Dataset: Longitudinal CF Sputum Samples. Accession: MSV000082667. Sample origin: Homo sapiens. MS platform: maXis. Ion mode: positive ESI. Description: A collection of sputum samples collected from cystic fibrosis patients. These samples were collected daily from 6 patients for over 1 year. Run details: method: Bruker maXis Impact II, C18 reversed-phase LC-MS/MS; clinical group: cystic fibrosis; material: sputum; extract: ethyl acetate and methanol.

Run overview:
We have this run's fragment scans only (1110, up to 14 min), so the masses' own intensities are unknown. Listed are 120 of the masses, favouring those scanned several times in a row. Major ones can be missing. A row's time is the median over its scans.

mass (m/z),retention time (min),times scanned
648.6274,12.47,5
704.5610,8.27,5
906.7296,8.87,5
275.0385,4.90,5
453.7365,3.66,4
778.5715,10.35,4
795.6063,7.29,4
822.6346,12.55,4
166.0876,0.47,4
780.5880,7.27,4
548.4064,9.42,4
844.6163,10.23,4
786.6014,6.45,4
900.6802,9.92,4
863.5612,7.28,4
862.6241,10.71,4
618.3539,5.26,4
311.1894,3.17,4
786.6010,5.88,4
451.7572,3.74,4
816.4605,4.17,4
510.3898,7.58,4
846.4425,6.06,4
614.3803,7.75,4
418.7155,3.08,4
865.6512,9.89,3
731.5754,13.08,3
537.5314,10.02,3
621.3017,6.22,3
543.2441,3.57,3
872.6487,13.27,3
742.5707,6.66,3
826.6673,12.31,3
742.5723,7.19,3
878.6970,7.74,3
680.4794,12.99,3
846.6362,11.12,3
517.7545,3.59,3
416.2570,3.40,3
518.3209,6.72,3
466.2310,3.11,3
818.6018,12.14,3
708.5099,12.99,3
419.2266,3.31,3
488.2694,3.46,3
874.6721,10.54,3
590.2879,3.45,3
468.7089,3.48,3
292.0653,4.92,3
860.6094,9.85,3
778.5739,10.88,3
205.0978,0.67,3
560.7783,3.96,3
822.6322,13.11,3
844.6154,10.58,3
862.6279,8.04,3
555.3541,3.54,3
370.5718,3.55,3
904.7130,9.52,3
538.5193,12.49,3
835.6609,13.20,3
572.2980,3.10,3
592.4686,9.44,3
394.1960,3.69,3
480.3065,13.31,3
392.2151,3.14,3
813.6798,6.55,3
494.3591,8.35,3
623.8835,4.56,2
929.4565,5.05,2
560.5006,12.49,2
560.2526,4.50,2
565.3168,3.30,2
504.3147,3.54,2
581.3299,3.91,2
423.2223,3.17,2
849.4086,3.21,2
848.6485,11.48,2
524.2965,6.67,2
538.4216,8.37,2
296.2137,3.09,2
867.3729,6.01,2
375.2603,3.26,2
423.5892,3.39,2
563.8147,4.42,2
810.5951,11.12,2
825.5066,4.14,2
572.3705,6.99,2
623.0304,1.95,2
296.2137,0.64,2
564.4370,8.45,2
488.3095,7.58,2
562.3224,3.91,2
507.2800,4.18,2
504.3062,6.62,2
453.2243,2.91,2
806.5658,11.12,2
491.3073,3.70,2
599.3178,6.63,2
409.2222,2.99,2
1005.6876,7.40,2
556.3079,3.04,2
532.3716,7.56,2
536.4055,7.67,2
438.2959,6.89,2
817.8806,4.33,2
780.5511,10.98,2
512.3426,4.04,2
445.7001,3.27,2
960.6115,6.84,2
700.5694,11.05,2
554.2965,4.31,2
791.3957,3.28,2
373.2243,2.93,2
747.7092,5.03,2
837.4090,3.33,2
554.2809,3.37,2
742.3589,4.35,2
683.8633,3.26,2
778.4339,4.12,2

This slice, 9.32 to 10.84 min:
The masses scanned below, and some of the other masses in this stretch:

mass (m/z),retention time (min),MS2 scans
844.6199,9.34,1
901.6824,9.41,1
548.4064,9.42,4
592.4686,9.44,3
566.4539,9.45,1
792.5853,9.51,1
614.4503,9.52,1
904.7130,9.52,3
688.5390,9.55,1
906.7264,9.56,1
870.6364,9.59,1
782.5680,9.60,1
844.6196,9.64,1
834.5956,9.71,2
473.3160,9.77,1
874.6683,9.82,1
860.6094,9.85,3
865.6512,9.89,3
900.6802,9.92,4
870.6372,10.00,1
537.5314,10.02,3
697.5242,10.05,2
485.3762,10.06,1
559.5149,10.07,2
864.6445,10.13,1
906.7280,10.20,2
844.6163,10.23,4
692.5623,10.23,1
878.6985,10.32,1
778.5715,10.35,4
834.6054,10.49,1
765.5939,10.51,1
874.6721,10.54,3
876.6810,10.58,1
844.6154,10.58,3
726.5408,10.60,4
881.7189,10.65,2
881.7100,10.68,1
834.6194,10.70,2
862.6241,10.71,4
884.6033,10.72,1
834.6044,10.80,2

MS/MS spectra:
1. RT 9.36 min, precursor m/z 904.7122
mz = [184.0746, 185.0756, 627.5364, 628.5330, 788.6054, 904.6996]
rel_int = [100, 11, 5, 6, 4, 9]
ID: Tentatively the lipid PC O-46:6 (C54H98NO7P, [M+H]+). This scan alone may not settle the call. (p = 0.69).
Assigned peaks: 788.6054 C51H83NO3P+; 627.5364 C41H71O4+

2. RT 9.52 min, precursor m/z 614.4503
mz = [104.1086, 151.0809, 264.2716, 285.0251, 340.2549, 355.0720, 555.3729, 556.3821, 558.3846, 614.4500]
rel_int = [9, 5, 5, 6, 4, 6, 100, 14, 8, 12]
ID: Tentatively the lipid LPC O-24:1 (C32H66NO6P, [M+Na]+). This scan alone may not settle the call. (p = 0.67).
Assigned peaks: 614.4500 precursor; 558.3846 C28H58NNaO6P+; 555.3729 C29H57NaO6P+

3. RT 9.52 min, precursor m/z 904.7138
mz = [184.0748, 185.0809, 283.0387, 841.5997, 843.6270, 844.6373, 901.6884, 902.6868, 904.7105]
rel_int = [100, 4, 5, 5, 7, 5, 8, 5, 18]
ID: Likely formula C54H98NO7P ([M+H]+, ion C54H99NO7P+). (p = 0.86). Likely class: Glycerophospholipids.
Assigned peaks: 904.7105 precursor; 184.0748 C12H10NO+

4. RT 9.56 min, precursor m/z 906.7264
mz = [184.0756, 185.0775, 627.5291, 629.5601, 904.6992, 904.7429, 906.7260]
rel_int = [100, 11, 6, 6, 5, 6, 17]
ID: Likely formula C54H100NO7P ([M+H]+, ion C54H101NO7P+). (p = 0.89). Likely class: Glycerophospholipids.
Assigned peaks: 906.7260 precursor; 629.5601 C38H78O4P+; 184.0756 C12H10NO+

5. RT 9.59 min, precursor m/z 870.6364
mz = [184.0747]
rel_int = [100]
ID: Tentatively the lipid PC 44:7 (C52H90NO8P, [M+H-H2O]+). This scan alone may not settle the call. (p = 0.69).
Assigned peaks: 184.0747 C12H10NO+

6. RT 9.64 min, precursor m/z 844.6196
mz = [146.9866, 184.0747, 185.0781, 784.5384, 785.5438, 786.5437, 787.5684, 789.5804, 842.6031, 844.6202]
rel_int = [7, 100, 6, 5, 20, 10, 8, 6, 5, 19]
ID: Tentative composition C48H88NNaO7P+. (p = 0.52).
Assigned peaks: 844.6202 precursor; 786.5437 C44H78NNaO7P+; 785.5438 C45H79NaO7P+; 184.0747 C12H10NO+

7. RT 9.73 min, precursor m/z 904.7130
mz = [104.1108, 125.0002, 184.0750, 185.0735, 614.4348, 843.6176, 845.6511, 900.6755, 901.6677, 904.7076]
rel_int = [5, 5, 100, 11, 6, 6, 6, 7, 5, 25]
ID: Likely formula C54H98NO7P ([M+H]+, ion C54H99NO7P+). (p = 0.84). Likely class: Glycerophospholipids.
Assigned peaks: 184.0750 C12H10NO+; 125.0002 C2H6O4P+

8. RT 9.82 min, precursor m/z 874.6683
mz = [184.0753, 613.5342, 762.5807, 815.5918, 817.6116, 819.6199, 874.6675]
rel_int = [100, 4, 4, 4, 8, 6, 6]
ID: Likely formula C52H92NO7P ([M+H]+, ion C52H93NO7P+). This scan alone may not settle the call. (p = 0.75).
Assigned peaks: 874.6675 precursor; 819.6199 C49H88O7P+; 817.6116 C49H86O7P+; 815.5918 C49H84O7P+; 762.5807 C45H81NO6P+; 184.0753 C12H10NO+

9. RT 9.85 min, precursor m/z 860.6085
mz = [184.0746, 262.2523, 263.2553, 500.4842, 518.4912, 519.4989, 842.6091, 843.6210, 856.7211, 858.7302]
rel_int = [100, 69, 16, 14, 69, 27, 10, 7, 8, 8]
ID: No formula scored well. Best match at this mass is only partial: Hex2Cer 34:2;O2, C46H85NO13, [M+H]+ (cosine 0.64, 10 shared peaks).

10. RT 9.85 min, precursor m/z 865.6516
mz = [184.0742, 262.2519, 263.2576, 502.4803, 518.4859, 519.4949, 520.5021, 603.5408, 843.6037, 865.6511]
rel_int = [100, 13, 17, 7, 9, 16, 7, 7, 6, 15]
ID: Tentatively the lipid PC 42:5 (C50H90NO8P, [M+H]+). The selected precursor is its M+1 isotope peak. (p = 0.70)

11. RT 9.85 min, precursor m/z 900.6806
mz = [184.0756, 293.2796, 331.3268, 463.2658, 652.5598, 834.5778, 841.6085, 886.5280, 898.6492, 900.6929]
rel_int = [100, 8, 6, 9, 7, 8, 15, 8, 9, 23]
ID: Likely formula C54H94NO7P ([M+H]+, ion C54H95NO7P+). (p = 0.77). Likely class: Glycerophospholipids.
Assigned peaks: 841.6085 C51H86O7P+; 184.0756 C12H10NO+

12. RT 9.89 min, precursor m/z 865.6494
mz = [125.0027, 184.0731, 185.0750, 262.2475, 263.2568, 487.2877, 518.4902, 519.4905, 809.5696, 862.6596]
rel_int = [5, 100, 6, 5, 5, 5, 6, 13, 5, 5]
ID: Likely the lipid PC 42:5 (C50H90NO8P, [M+H]+). The selected precursor is its M+1 isotope peak. (p = 0.74)

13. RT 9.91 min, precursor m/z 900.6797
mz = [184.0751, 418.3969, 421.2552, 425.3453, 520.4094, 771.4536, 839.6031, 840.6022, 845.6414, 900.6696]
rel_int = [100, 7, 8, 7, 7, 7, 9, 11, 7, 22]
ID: Tentative composition C54H95NO7P+. This scan alone may not settle the call. (p = 0.73).
Assigned peaks: 845.6414 C51H90O7P+; 840.6022 C51H85O7P+•; 520.4094 C28H59NO5P+; 184.0751 C12H10NO+

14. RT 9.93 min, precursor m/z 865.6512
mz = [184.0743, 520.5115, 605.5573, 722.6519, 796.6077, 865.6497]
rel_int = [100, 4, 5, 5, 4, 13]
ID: Tentatively the lipid PC 42:5 (C50H90NO8P, [M+H]+). The selected precursor is its M+1 isotope peak. (p = 0.67)

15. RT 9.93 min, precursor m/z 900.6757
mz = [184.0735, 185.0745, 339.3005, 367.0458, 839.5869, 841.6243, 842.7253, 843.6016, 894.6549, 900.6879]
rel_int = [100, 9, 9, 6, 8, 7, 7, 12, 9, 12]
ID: Tentative composition C54H95NO7P+. This scan alone may not settle the call. (p = 0.73).
Assigned peaks: 900.6879 precursor; 184.0735 C5H15NO4P+

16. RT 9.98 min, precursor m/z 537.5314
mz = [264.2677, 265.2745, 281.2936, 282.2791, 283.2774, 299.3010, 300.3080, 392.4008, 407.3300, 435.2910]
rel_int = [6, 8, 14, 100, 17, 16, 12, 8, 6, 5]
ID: Tentatively N-[2-(hexadecanoylamino)ethyl]hexadecanamide, CCCCCCCCCCCCCCCC(=O)NCCNC(=O)CCCCCCCCCCCCCCC or a related isomer (C34H68N2O2, [M+H]+). (p = 0.67). Likely class: Fatty Acyls.
Assigned peaks: 282.2791 C18H36NO+; 281.2936 C18H37N2+; 264.2677 C18H34N+

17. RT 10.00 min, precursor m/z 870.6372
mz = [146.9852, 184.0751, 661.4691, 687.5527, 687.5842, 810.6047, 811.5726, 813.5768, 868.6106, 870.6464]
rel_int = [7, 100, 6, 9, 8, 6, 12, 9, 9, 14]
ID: Tentative composition C52H89NO7P+. This scan alone may not settle the call. (p = 0.68).
Assigned peaks: 813.5768 C49H82O7P+; 184.0751 C12H10NO+

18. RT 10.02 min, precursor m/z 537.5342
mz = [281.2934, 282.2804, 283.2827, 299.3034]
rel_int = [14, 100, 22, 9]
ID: Tentatively N-[2-(hexadecanoylamino)ethyl]hexadecanamide, CCCCCCCCCCCCCCCC(=O)NCCNC(=O)CCCCCCCCCCCCCCC or a related isomer (C34H68N2O2, [M+H]+). (p = 0.68). Likely class: Fatty Acyls.
Assigned peaks: 299.3034 C18H39N2O+; 282.2804 C18H36NO+; 281.2934 C18H37N2+

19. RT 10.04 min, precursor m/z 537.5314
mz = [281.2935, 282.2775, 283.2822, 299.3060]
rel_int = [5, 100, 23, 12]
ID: Tentatively N-[2-(hexadecanoylamino)ethyl]hexadecanamide, CCCCCCCCCCCCCCCC(=O)NCCNC(=O)CCCCCCCCCCCCCCC or a related isomer (C34H68N2O2, [M+H]+). (p = 0.67). Likely class: Fatty Acyls.
Assigned peaks: 299.3060 C18H39N2O+; 282.2775 C18H36NO+; 281.2935 C18H37N2+

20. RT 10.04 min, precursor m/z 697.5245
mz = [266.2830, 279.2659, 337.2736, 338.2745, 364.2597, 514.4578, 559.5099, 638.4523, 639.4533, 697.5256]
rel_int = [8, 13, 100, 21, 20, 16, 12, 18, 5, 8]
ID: Tentative composition C37H75N2NaO6P+. (p = 0.58).
Assigned peaks: 697.5256 precursor; 638.4523 C34H66NNaO6P+; 266.2830 C18H36N+

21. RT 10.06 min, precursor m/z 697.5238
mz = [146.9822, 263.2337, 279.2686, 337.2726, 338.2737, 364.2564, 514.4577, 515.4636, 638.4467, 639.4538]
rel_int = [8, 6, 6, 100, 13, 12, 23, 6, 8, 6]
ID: Composition C37H75N2NaO6P+; not identified further. (p = 0.92).
Assigned peaks: 638.4467 C34H66NNaO6P+; 279.2686 C19H35O+; 146.9822 C2H5NaO4P+

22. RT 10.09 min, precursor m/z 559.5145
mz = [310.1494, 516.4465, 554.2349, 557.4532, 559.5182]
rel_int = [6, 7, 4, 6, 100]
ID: Comes out with scan 16, and together they fit one molecule, C34H68N2O2, as [M+H]+ there and [M+Na]+ here. The ion is then C34H68N2NaO2+.

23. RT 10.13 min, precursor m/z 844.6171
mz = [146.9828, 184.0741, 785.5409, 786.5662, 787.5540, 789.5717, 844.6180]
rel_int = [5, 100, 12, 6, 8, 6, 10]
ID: Tentative composition C48H88NNaO7P+. (p = 0.52).
Assigned peaks: 844.6180 precursor; 787.5540 C45H81NaO7P+; 785.5409 C45H79NaO7P+; 146.9828 C4H4O4P+

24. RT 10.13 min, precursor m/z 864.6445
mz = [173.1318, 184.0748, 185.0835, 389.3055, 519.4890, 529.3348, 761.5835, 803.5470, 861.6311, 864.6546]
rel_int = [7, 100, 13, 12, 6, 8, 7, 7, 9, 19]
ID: Likely formula C50H90NO8P ([M+H]+, ion C50H91NO8P+). (p = 0.99). Likely class: Glycerophospholipids.
Assigned peaks: 864.6546 precursor; 761.5835 C46H82O6P+; 389.3055 C25H41O3+; 185.0835 C12H11NO+•; 184.0748 C12H10NO+; 173.1318 C13H17+

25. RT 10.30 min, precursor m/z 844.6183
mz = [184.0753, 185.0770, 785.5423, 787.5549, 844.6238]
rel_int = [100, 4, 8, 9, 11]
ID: Tentative composition C48H88NNaO7P+. (p = 0.52).
Assigned peaks: 844.6238 precursor; 787.5549 C45H81NaO7P+; 785.5423 C45H79NaO7P+; 184.0753 C12H10NO+

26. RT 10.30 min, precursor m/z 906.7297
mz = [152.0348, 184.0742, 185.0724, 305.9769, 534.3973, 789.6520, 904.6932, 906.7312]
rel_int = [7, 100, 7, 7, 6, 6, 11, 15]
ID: Likely the lipid PC O-46:5 (C54H100NO7P, [M+H]+). (p = 0.70).
Assigned peaks: 906.7312 precursor; 789.6520 C49H90O5P+; 152.0348 C7H6NO3+

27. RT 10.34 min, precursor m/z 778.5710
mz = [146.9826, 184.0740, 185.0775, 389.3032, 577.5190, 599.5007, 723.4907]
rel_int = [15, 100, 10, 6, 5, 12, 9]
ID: Likely formula C45H80NO7P ([M+H]+, ion C45H81NO7P+). (p = 0.75).
Assigned peaks: 599.5007 C39H67O4+; 577.5190 C37H69O4+; 389.3032 C25H41O3+; 146.9826 C4H4O4P+

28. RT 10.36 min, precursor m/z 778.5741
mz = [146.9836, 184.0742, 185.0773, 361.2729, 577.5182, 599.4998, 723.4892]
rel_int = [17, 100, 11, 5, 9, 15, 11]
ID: Likely formula C45H80NO7P ([M+H]+, ion C45H81NO7P+). (p = 0.75).
Assigned peaks: 599.4998 C39H67O4+; 577.5182 C37H69O4+; 361.2729 C23H37O3+; 146.9836 C4H4O4P+

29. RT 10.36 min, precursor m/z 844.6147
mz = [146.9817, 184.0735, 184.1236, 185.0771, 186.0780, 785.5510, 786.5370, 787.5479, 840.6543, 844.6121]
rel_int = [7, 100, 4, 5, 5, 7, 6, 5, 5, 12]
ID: Tentative composition C48H88NNaO7P+. (p = 0.52).
Assigned peaks: 844.6121 precursor; 786.5370 C44H78NNaO7P+; 146.9817 C2H5NaO4P+

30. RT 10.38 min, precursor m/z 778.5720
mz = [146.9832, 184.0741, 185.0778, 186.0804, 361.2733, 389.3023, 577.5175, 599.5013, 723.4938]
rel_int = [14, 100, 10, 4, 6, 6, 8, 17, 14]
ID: Likely formula C45H80NO7P ([M+H]+, ion C45H81NO7P+). (p = 0.75).
Assigned peaks: 599.5013 C39H67O4+; 577.5175 C37H69O4+; 389.3023 C25H41O3+; 361.2733 C23H37O3+; 146.9832 C4H4O4P+

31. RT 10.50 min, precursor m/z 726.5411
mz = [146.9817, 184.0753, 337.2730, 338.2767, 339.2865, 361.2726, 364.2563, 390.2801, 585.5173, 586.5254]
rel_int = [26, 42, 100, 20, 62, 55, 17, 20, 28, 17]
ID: Tentative composition C41H77NO7P+. (p = 0.77). Likely class: Glycerophospholipids.
Assigned peaks: 390.2801 C27H36NO+; 361.2726 C23H37O3+; 339.2865 C21H39O3+; 337.2730 C21H37O3+; 184.0753 C12H10NO+

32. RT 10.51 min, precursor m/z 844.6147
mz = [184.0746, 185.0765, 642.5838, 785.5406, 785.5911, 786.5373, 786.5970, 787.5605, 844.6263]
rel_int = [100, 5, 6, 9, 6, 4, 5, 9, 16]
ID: Tentative composition C48H88NNaO7P+. (p = 0.83). Likely class: Glycerophospholipids. This scan alone may not settle the call.
Assigned peaks: 844.6263 precursor; 787.5605 C45H81NaO7P+; 786.5373 C44H78NNaO7P+; 785.5406 C45H79NaO7P+

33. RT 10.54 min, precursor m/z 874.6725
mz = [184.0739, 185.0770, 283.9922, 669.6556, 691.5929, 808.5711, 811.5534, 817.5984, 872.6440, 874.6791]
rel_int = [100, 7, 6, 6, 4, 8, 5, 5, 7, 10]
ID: Tentatively the lipid PC O-44:7 (C52H92NO7P, [M+H]+). This scan alone may not settle the call. (p = 0.68).
Assigned peaks: 669.6556 C46H85O2+

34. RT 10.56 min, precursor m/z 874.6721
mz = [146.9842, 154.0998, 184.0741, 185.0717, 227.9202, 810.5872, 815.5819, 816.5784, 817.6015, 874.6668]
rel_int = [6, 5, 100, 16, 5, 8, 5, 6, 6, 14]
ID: Tentatively the lipid PC O-44:7 (C52H92NO7P, [M+H]+). This scan alone may not settle the call. (p = 0.70).
Assigned peaks: 874.6668 precursor; 146.9842 C4H4O4P+

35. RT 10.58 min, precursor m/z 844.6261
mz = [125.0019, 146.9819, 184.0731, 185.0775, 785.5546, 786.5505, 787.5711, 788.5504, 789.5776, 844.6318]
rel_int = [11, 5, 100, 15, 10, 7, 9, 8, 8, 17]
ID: Tentatively the lipid PC O-42:8 (C50H86NO7P, [M+H]+). This scan alone may not settle the call. (p = 0.61).
Assigned peaks: 789.5776 C47H82O7P+; 184.0731 C5H15NO4P+

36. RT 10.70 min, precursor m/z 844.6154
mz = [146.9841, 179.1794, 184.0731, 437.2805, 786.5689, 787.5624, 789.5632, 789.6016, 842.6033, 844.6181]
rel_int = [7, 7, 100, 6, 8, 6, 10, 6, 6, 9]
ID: Tentative composition C48H88NNaO7P+. (p = 0.83). Likely class: Glycerophospholipids. This scan alone may not settle the call.
Assigned peaks: 844.6181 precursor; 789.5632 C44H81NNaO7P+•; 787.5624 C45H81NaO7P+; 179.1794 C13H23+; 146.9841 C4H4O4P+

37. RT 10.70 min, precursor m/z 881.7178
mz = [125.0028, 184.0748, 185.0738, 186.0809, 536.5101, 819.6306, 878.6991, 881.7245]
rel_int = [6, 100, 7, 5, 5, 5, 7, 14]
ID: Likely the lipid PC O-44:4 (C52H98NO7P, [M+H]+). The selected precursor is its M+1 isotope peak. (p = 0.70)

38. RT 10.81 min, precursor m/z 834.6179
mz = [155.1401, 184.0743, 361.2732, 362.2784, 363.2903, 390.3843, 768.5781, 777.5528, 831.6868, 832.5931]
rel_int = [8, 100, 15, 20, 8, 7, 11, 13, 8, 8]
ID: Tentative composition C45H89NO10P+. (p = 0.57).
Assigned peaks: 768.5781 C40H83NO10P+; 363.2903 C23H39O3+; 362.2784 C19H41NO3P+; 361.2732 C23H37O3+

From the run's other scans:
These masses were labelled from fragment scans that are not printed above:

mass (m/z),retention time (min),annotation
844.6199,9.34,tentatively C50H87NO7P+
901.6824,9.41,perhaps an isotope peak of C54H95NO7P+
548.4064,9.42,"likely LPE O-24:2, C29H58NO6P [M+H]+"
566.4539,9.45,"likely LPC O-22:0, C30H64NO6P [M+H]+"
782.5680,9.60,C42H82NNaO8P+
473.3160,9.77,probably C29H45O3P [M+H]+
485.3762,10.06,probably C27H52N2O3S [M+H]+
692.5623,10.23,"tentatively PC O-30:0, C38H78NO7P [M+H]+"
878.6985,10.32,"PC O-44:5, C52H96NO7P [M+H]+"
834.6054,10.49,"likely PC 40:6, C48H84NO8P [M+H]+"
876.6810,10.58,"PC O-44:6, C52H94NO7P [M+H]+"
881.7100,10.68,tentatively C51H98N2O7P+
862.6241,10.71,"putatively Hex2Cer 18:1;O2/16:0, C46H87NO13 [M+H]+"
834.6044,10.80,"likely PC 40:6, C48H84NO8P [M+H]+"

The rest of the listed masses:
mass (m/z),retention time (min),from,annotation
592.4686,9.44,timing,probably [M+H]+ of the molecule that gives 614.4503 (tentatively LPC O-24:1)
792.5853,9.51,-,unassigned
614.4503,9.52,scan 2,"tentatively LPC O-24:1, C32H66NO6P [M+Na]+"
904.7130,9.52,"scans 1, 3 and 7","tentatively PC O-46:6, C54H98NO7P [M+H]+"
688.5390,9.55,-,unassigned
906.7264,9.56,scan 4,probably C54H100NO7P [M+H]+
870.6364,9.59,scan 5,"tentatively PC 44:7, C52H90NO8P [M+H-H2O]+"
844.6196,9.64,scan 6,tentatively C48H88NNaO7P+
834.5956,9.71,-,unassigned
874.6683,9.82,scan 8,probably C52H92NO7P [M+H]+
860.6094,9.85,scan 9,unassigned
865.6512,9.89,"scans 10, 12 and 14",perhaps an isotope peak of C50H91NO8P+
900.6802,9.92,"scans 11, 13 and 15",probably C54H94NO7P [M+H]+
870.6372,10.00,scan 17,tentatively C52H89NO7P+
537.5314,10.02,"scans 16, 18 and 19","tentatively N-[2-(hexadecanoylamino)ethyl]hexadecanamide or an isomer, C34H68N2O2 [M+H]+, usually a lab contaminant"
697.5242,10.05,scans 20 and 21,tentatively C37H75N2NaO6P+
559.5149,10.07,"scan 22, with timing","probably [M+Na]+ of the molecule that gives 537.5314 (tentatively N-[2-(hexadecanoylamino)ethyl]hexadecanamide or an isomer), usually a lab contaminant"
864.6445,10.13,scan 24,probably C50H90NO8P [M+H]+
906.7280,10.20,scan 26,"likely PC O-46:5, C54H100NO7P [M+H]+"
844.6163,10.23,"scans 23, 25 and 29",tentatively C48H88NNaO7P+
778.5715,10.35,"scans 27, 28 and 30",probably C45H80NO7P [M+H]+
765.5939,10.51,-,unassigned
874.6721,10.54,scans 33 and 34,"tentatively PC O-44:7, C52H92NO7P [M+H]+"
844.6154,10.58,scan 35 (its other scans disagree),"tentatively PC O-42:8, C50H86NO7P [M+H]+"
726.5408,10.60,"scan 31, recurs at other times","tentatively C41H77NO7P+ (perhaps background, or a peak's tail)"
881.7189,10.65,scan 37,perhaps an isotope peak of C52H99NO7P+
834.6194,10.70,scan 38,tentatively C45H89NO10P+
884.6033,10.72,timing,probably [M+Na]+ of the molecule that gives 862.6241 (putatively Hex2Cer 18:1;O2/16:0)

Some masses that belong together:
- At 9.52 min, 2 masses probably come from one molecule, tentatively LPC O-24:1 (C32H66NO6P): 614.4503 [M+Na]+ and 592.4686 [M+H]+.
- At 10.02 min, 2 masses probably come from one molecule, tentatively N-[2-(hexadecanoylamino)ethyl]hexadecanamide or an isomer (C34H68N2O2), usually a lab contaminant: 537.5314 [M+H]+ and 559.5149 [M+Na]+.
- At 10.71 min, 2 masses probably come from one molecule, putatively Hex2Cer 18:1;O2/16:0 (C46H87NO13): 862.6241 [M+H]+ and 884.6033 [M+Na]+.